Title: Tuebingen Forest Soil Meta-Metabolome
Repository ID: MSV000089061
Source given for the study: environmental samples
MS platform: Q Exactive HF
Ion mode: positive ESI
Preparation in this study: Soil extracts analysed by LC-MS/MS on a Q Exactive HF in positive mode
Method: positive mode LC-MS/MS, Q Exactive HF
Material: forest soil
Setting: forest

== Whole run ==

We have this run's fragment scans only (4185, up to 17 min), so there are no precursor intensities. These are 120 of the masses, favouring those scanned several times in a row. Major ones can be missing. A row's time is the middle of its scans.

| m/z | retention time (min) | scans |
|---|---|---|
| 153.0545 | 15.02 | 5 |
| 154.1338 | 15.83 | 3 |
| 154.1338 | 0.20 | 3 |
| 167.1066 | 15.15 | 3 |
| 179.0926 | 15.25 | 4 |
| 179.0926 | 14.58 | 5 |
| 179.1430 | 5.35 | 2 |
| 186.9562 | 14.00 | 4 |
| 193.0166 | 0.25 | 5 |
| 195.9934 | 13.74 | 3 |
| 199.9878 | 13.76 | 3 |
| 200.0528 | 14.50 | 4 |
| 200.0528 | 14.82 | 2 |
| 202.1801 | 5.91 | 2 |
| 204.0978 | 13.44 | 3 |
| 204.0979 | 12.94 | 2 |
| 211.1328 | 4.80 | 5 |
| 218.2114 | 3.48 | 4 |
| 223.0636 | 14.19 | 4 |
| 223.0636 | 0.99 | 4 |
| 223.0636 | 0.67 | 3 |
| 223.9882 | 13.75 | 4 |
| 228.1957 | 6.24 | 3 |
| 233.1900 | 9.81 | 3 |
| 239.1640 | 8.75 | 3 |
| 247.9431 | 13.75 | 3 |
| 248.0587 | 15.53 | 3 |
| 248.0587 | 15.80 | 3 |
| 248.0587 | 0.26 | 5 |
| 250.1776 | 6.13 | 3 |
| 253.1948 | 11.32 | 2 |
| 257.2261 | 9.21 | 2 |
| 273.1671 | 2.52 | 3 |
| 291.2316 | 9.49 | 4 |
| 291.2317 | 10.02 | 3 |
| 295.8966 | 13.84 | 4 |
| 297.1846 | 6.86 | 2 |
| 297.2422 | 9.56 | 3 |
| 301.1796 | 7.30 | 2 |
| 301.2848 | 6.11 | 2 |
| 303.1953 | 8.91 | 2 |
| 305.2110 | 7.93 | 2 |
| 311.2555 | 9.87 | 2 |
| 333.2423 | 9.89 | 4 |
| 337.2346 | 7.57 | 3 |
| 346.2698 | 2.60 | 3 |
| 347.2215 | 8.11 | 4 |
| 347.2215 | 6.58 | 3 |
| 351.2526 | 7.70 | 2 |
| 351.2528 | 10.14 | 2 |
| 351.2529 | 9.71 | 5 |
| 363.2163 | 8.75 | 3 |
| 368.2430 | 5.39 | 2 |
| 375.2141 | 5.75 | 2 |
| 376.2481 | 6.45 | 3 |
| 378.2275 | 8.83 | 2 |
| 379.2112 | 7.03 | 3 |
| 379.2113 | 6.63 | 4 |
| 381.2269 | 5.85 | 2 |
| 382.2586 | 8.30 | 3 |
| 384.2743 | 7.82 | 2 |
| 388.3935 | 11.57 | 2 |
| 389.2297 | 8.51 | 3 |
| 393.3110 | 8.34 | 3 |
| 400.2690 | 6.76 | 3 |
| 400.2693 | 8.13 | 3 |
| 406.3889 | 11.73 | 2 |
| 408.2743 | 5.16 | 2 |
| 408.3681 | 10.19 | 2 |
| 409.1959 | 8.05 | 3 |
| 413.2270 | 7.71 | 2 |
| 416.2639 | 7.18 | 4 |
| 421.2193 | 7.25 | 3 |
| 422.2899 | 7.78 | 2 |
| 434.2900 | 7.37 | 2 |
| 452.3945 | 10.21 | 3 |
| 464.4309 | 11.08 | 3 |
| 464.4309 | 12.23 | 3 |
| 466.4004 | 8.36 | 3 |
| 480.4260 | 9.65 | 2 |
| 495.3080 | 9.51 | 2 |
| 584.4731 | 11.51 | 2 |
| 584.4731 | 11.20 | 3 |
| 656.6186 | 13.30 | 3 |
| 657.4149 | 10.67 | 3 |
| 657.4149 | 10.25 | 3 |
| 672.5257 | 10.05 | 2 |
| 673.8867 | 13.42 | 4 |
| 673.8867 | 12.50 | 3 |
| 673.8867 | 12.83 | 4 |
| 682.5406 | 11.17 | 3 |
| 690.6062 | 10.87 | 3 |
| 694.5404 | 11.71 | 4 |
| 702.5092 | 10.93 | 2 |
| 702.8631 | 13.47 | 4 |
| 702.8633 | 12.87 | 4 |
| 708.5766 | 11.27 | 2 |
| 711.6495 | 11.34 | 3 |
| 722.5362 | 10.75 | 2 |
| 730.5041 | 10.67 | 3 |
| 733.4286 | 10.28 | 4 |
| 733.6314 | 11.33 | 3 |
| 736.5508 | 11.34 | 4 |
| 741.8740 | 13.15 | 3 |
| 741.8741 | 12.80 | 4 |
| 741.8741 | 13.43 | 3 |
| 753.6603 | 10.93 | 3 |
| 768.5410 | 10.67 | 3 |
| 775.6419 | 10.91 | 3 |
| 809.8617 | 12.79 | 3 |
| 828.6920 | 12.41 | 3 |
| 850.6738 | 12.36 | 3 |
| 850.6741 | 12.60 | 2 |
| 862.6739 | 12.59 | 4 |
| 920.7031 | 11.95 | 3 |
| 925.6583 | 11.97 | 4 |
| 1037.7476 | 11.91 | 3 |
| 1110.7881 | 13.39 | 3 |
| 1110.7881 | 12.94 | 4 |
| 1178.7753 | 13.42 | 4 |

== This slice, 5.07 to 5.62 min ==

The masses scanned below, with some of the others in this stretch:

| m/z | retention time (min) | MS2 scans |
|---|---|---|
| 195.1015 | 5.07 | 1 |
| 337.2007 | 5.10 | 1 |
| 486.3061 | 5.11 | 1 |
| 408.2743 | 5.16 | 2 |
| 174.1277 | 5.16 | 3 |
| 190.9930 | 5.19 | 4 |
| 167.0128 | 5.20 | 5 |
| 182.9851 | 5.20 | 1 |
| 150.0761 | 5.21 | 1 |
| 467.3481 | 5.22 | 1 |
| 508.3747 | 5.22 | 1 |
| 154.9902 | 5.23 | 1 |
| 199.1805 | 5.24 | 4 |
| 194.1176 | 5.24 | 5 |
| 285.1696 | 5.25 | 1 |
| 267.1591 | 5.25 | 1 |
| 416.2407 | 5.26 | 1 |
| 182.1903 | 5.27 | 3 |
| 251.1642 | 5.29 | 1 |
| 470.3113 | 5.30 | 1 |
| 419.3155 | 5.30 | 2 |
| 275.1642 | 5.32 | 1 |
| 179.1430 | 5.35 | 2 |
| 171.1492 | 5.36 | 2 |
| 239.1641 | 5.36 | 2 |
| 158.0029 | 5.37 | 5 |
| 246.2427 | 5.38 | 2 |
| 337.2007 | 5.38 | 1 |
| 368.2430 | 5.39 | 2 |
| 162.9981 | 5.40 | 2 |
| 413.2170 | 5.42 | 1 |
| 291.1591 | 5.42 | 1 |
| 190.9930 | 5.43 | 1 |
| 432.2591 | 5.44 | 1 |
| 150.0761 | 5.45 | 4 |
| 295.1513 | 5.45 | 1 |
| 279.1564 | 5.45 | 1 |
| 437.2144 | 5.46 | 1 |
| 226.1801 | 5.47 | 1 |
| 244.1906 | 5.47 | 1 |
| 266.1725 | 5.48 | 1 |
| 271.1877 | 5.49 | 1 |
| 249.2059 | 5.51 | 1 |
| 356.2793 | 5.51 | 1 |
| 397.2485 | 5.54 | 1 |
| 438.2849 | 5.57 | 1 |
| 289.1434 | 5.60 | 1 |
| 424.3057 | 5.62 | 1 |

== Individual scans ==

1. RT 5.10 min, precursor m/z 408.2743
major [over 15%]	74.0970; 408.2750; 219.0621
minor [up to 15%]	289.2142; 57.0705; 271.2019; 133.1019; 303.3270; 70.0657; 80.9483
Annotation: Ion formula probably C23H38NO5+. A better scan would help confirm this. (p = 0.77).
Fragment ions: 408.2750 C23H38NO5+ precursor | 74.0970 C4H12N+ | 70.0657 C4H8N+ | 57.0705 C4H9+

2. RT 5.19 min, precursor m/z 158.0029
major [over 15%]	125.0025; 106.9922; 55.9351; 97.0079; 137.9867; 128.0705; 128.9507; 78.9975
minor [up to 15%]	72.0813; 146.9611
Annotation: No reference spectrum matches. No formula scored well.

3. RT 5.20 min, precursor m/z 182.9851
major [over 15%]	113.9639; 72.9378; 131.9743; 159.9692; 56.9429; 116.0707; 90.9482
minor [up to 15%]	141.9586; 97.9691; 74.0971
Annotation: Reads as inorganic or metal-containing ion. (p = 0.80)

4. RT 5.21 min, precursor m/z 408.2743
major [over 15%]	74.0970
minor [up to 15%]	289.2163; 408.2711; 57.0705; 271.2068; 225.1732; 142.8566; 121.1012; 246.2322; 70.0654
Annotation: Ion formula probably C23H38NO5+. (p = 0.56).
Possible structures for C23H34O5 [M+NH4]+ (probability): CC(=O)OC1CC2(C)C(CCC3C2CCC2(C)C(OC(C)=O)CCC32)CC1=O 0.12 | CC(=O)OC1CCC2(C)C(CCC3C2CC(OC(C)=O)C2(C)C(=O)CCC32)C1 0.03 | something else 0.85
Fragment ions: 408.2711 C23H38NO5+ precursor | 289.2163 C19H29O2+ | 271.2068 C19H27O+ | 74.0970 C4H12N+ | 70.0654 C4H8N+ | 57.0705 C4H9+

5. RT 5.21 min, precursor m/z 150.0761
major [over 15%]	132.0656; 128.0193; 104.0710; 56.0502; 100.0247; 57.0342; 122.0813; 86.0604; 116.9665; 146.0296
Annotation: Likely formula C5H11NO4 ([M+H]+, ion C5H12NO4+).

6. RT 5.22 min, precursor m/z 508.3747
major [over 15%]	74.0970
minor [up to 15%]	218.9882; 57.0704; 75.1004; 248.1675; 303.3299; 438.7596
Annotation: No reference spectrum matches. Tentative formulas, best first: C26H55NO6P+ 0.10. Small ions: 74.0970 C4H12N+, 57.0704 C4H9+.

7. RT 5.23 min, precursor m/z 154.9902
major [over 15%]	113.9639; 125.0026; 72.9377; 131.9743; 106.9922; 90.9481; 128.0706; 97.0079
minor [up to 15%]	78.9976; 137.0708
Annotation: Reads as iron adduct ion (FeC4H7N2O+). (p = 0.90)

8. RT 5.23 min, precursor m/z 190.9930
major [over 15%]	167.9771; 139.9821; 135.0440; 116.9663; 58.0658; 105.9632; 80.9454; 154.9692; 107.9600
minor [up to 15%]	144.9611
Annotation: Reads as inorganic or metal-containing ion. (p = 0.80)

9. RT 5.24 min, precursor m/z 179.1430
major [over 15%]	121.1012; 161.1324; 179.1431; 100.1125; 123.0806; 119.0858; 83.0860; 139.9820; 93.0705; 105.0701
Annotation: Likely formula C12H18O ([M+H]+, ion C12H19O+). (p = 0.88).
Fragment ions: 179.1431 C12H19O+ precursor | 161.1324 C12H17+ (loss of H2O) | 123.0806 C8H11O+ (loss of C4H8) | 119.0858 C9H11+ (loss of C3H8O) | 105.0701 C8H9+ (loss of C4H10O) | 93.0705 C7H9+ (loss of C5H10O) | 83.0860 C6H11+ (loss of C6H8O)

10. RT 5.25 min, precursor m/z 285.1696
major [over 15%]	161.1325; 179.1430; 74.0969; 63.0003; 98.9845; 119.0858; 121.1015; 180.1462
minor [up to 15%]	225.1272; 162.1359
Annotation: Likely formula C15H24O5 ([M+H]+, ion C15H25O5+). (p = 0.77).
Fragment ions: 179.1430 C12H19O+ | 161.1325 C12H17+ | 119.0858 C9H11+

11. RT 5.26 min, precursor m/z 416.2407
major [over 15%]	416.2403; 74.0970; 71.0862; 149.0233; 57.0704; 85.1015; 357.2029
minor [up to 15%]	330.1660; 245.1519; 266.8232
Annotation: Ion formula probably C22H35NNaO5+. A better scan would help confirm this. (p = 0.79).
Fragment ions: 416.2403 C22H35NNaO5+ precursor | 245.1519 C14H22NaO2+ | 149.0233 C8H5O3+ | 85.1015 C6H13+ | 74.0970 C4H12N+ | 71.0862 C5H11+ | 57.0704 C4H9+

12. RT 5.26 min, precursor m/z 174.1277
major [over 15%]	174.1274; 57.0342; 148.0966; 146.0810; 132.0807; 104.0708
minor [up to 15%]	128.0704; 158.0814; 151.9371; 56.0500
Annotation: Ion formula probably C12H16N+. Much of the strong signal is not assigned to this ion.

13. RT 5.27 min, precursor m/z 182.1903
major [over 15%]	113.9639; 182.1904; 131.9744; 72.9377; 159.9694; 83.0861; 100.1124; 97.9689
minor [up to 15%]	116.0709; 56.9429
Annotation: Ion formula probably C12H24N+. Much of the strong signal is not assigned to this ion.

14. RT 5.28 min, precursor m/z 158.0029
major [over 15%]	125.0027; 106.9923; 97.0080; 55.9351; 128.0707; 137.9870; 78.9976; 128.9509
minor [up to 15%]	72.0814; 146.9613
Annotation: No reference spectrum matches. No formula scored well.

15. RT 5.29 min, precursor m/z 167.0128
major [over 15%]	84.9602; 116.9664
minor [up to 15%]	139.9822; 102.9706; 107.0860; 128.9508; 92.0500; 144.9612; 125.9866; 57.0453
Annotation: Reads as inorganic or metal-containing ion. A better scan would help confirm this. (p = 0.78)

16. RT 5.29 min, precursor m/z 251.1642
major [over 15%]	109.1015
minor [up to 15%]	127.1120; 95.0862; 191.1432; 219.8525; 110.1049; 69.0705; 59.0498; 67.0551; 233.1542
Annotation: Likely formula C15H22O3 ([M+H]+, ion C15H23O3+). (p = 0.94).
Fragment ions: 233.1542 C15H21O2+ (loss of H2O) | 191.1432 C13H19O+ (loss of C2H4O2) | 127.1120 C8H15O+ | 109.1015 C8H13+ | 95.0862 C7H11+ | 69.0705 C5H9+ | 67.0551 C5H7+ | 59.0498 C3H7O+

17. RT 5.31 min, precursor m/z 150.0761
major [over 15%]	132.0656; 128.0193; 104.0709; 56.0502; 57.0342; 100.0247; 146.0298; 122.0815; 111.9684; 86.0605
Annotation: Likely formula C5H11NO4 ([M+H]+, ion C5H12NO4+). Much of the strong signal is not assigned to this ion.

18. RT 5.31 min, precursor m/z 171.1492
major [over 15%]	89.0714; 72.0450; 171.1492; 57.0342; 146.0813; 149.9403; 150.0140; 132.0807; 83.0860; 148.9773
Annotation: Likely formula C9H18N2O ([M+H]+, ion C9H19N2O+). (p = 0.81).
Fragment ions: 171.1492 C9H19N2O+ precursor | 89.0714 C3H9N2O+ (loss of C6H10) | 83.0860 C6H11+ (loss of C3H8N2O) | 72.0450 C3H6NO+ (loss of C6H13N) | 57.0342 C3H5O+

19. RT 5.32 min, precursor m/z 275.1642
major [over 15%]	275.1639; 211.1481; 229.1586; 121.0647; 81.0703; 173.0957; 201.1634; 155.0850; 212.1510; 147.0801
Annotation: Likely formula C17H22O3 ([M+H]+, ion C17H23O3+). (p = 0.94).
Fragment ions: 275.1639 C17H23O3+ precursor | 229.1586 C16H21O+ (loss of CH2O2) | 211.1481 C16H19+ (loss of CH2O2 + H2O) | 201.1634 C15H21+ (loss of C2H2O3) | 173.0957 C12H13O+ | 155.0850 C12H11+ | 147.0801 C10H11O+ | 121.0647 C8H9O+ | 81.0703 C6H9+

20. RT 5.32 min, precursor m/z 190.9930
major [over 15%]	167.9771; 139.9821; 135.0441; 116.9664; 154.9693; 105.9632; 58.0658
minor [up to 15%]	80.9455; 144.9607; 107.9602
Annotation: Reads as inorganic or metal-containing ion. (p = 0.80)

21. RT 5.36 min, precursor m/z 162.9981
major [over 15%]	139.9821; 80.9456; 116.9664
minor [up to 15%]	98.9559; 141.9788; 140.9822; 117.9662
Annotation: Reads as inorganic or metal-containing ion. (p = 0.80)

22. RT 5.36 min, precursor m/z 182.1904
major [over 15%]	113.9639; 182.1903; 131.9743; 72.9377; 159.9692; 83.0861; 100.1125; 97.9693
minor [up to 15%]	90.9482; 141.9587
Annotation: Ion formula probably C12H24N+. Much of the strong signal is not assigned to this ion.

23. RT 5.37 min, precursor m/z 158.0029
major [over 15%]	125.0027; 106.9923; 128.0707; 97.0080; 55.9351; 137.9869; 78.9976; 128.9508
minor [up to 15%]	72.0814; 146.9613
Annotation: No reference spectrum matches. No formula scored well.

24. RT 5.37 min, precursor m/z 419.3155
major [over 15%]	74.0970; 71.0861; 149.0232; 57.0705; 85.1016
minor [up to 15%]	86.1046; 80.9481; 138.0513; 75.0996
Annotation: Ion formula C26H43O4+; adduct and structure open. (p = 1.00). Likely class: Benzene and substituted derivatives.
Fragment ions: 149.0232 C8H5O3+ | 85.1016 C6H13+ | 71.0861 C5H11+ | 57.0705 C4H9+

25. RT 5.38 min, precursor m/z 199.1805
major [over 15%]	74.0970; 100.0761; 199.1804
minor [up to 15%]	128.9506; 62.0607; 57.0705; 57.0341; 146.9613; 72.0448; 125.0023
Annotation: Likely formula C11H22N2O ([M+H]+, ion C11H23N2O+). (p = 0.96). Likely class: Organic carbonic acids and derivatives.
Possible structures for C11H22N2O [M+H]+ (probability): 3-cyclohexyl-1,1-diethylurea, CCN(CC)C(=O)NC1CCCCC1 0.45 | something else 0.55
Fragment ions: 199.1804 C11H23N2O+ precursor | 100.0761 C5H10NO+ (loss of C6H13N) | 74.0970 C4H12N+ | 72.0448 C3H6NO+ | 62.0607 C2H8NO+ | 57.0705 C4H9+ | 57.0341 C3H5O+

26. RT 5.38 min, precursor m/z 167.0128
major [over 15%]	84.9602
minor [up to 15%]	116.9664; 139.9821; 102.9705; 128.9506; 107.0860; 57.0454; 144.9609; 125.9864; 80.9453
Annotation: Reads as inorganic or metal-containing ion. A better scan would help confirm this. (p = 0.78)

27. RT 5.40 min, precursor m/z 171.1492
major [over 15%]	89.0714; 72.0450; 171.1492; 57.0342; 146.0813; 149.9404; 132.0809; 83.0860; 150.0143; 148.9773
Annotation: Likely formula C9H18N2O ([M+H]+, ion C9H19N2O+). (p = 0.81).
Fragment ions: 171.1492 C9H19N2O+ precursor | 89.0714 C3H9N2O+ (loss of C6H10) | 83.0860 C6H11+ (loss of C3H8N2O) | 72.0450 C3H6NO+ (loss of C6H13N) | 57.0342 C3H5O+

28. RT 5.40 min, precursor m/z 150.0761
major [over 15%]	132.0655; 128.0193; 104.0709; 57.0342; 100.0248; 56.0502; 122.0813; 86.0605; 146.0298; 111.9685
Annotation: Likely formula C5H11NO4 ([M+H]+, ion C5H12NO4+). Much of the strong signal is not assigned to this ion.

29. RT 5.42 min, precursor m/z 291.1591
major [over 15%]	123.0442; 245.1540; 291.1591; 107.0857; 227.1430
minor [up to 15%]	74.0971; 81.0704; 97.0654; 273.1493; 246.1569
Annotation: Likely formula C17H22O4 ([M+H]+, ion C17H23O4+). (p = 0.94).
Possible structures for C17H22O4 [M+H]+ (probability): CC1(C(=O)O)CCCC2(C)C3CCC(=O)C=C3C(=O)CC12 0.11 | something else 0.89
Fragment ions: 291.1591 C17H23O4+ precursor | 273.1493 C17H21O3+ (loss of H2O) | 245.1540 C16H21O2+ (loss of CH2O2) | 227.1430 C16H19O+ (loss of CH2O2 + H2O) | 123.0442 C7H7O2+ | 107.0857 C8H11+ | 97.0654 C6H9O+ | 81.0704 C6H9+

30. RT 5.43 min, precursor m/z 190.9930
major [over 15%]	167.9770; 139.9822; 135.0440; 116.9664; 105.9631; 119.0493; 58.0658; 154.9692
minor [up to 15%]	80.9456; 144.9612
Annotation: Reads as inorganic or metal-containing ion. (p = 0.80)

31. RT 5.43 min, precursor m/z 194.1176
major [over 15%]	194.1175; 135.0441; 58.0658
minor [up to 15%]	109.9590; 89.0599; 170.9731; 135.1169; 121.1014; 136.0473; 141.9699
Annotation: Ion formula probably C11H16NO2+. (p = 0.66).
Possible structures for C11H16NO2 [M]+ (probability): (3-carboxyphenyl)methyl-trimethylazanium, C[N+](C)(C)Cc1cccc(C(=O)O)c1 0.47 | (4-carboxyphenyl)methyl-trimethylazanium, C[N+](C)(C)Cc1ccc(C(=O)O)cc1 0.05 | something else 0.48
Fragment ions: 194.1175 C11H16NO2+ precursor | 135.1169 C10H15+ (loss of CHNO2) | 135.0441 C8H7O2+ (loss of C3H9N) | 58.0658 C3H8N+

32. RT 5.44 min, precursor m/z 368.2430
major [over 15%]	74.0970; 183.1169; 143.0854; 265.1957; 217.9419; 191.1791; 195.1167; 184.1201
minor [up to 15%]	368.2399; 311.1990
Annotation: Ion formula C20H34NO5+; adduct and structure open. (p = 0.94).
Fragment ions: 368.2399 C20H34NO5+ precursor | 195.1167 C15H15+ | 191.1791 C14H23+ | 183.1169 C14H15+ | 143.0854 C11H11+

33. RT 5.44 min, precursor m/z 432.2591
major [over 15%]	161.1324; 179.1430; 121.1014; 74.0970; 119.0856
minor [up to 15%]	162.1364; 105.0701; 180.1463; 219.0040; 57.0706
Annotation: Ion formula probably C21H38NO8+. (p = 0.51).
Fragment ions: 179.1430 C12H19O+ | 161.1324 C12H17+ | 119.0856 C9H11+ | 105.0701 C8H9+ | 57.0706 C4H9+

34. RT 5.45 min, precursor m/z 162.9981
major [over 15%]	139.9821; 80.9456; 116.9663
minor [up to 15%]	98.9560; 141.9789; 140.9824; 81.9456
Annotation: Reads as inorganic or metal-containing ion. (p = 0.80)

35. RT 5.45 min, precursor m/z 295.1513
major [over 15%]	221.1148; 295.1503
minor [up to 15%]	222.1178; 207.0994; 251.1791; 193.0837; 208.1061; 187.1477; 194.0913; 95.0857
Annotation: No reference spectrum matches. No formula scored well. Small ions: 95.0857 C7H11+.

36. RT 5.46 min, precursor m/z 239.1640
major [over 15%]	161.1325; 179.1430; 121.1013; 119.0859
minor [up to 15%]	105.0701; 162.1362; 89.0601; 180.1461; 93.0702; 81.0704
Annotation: Likely formula C14H22O3 ([M+H]+, ion C14H23O3+). (p = 0.92).
Fragment ions: 179.1430 C12H19O+ (loss of C2H4O2) | 161.1325 C12H17+ (loss of C2H6O3) | 119.0859 C9H11+ | 105.0701 C8H9+ | 93.0702 C7H9+ | 81.0704 C6H9+

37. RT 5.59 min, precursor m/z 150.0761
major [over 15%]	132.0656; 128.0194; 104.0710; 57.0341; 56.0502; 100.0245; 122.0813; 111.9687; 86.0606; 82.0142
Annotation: Likely formula C5H11NO4 ([M+H]+, ion C5H12NO4+). (p = 0.94).
Fragment ions: 132.0656 C5H10NO3+ (loss of H2O) | 122.0813 C4H12NO3+ (loss of CO) | 104.0710 C4H10NO2+ (loss of CH2O2) | 86.0606 C4H8NO+ (loss of CH2O2 + H2O) | 57.0341 C3H5O+ (loss of C2H7NO3) | 56.0502 C3H6N+ (loss of C2H6O4)

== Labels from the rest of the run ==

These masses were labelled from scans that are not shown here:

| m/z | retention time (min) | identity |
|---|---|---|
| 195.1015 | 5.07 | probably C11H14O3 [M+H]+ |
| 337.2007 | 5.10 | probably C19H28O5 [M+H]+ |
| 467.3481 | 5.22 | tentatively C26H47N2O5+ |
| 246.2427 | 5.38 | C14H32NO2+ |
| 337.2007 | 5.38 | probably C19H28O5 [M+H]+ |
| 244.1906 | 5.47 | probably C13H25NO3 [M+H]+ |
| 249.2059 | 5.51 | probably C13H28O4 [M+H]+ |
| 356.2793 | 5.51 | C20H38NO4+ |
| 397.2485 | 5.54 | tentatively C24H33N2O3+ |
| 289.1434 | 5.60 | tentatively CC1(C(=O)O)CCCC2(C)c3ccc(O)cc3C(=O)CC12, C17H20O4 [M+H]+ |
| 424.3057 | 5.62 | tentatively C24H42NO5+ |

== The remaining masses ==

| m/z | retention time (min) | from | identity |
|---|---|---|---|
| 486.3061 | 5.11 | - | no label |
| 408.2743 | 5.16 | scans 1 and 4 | tentatively C23H38NO5+ |
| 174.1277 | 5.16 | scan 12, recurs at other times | tentatively C12H16N+ (the spectrum may be mixed) (perhaps background, or a peak's tail) |
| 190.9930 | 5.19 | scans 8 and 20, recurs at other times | probably an inorganic or metal-containing ion (perhaps background, or a peak's tail) |
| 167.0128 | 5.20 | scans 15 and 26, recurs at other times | probably an inorganic or metal-containing ion (perhaps background, or a peak's tail) |
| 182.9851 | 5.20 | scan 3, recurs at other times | probably an inorganic or metal-containing ion (perhaps background, or a peak's tail) |
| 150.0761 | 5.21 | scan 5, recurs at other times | probably C5H11NO4 [M+H]+ (perhaps background, or a peak's tail) |
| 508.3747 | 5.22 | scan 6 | no label |
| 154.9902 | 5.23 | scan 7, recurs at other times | probably an iron adduct ion (perhaps background, or a peak's tail) |
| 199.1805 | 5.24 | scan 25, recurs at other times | probably C11H22N2O [M+H]+ (perhaps background, or a peak's tail) |
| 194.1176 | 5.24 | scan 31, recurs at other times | tentatively C11H16NO2+ (perhaps background, or a peak's tail) |
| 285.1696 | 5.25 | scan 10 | probably C15H24O5 [M+H]+ |
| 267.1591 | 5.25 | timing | probably [M+H-H2O]+ of the molecule that gives 285.1696 (C15H24O5) |
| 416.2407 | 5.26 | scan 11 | tentatively C22H35NNaO5+ |
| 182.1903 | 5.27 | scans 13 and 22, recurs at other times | tentatively C12H24N+ (the spectrum may be mixed) (perhaps background, or a peak's tail) |
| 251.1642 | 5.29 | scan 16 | probably C15H22O3 [M+H]+ |
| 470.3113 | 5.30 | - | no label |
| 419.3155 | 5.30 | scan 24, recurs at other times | C26H43O4+ (perhaps background, or a peak's tail) |
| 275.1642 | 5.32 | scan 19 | probably C17H22O3 [M+H]+ |
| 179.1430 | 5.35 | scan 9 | probably C12H18O [M+H]+ |
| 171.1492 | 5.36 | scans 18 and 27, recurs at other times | probably C9H18N2O [M+H]+ (perhaps background, or a peak's tail) |
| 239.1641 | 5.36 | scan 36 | probably C14H22O3 [M+H]+ |
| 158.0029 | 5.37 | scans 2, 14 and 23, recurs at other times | no label (perhaps background, or a peak's tail) |
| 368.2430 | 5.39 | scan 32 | C20H34NO5+ |
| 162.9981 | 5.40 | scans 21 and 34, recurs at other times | probably an inorganic or metal-containing ion (perhaps background, or a peak's tail) |
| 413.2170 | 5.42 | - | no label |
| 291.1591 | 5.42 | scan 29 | probably C17H22O4 [M+H]+ |
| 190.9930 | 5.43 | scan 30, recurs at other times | probably an inorganic or metal-containing ion (perhaps background, or a peak's tail) |
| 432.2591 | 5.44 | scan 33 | tentatively C21H38NO8+ |
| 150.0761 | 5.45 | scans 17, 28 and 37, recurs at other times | probably C5H11NO4 [M+H]+ (the spectrum may be mixed) (perhaps background, or a peak's tail) |
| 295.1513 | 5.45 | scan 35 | no label |
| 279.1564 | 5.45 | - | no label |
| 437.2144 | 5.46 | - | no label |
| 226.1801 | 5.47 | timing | probably [M+H-H2O]+ of the molecule that gives 244.1906 (C13H25NO3) |
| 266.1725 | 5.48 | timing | probably [M+Na]+ of the molecule that gives 244.1906 (C13H25NO3) |
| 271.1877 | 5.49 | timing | probably [M+Na]+ of the molecule that gives 249.2059 (C13H28O4) |
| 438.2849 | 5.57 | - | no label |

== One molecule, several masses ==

- At 5.25 min, 2 masses probably come from one molecule, C15H24O5: 285.1696 [M+H]+ and 267.1591 [M+H-H2O]+.
- At 5.47 min, 3 masses probably come from one molecule, C13H25NO3: 244.1906 [M+H]+, 266.1725 [M+Na]+ and 226.1801 [M+H-H2O]+.
- At 5.51 min, 2 masses probably come from one molecule, C13H28O4: 249.2059 [M+H]+ and 271.1877 [M+Na]+.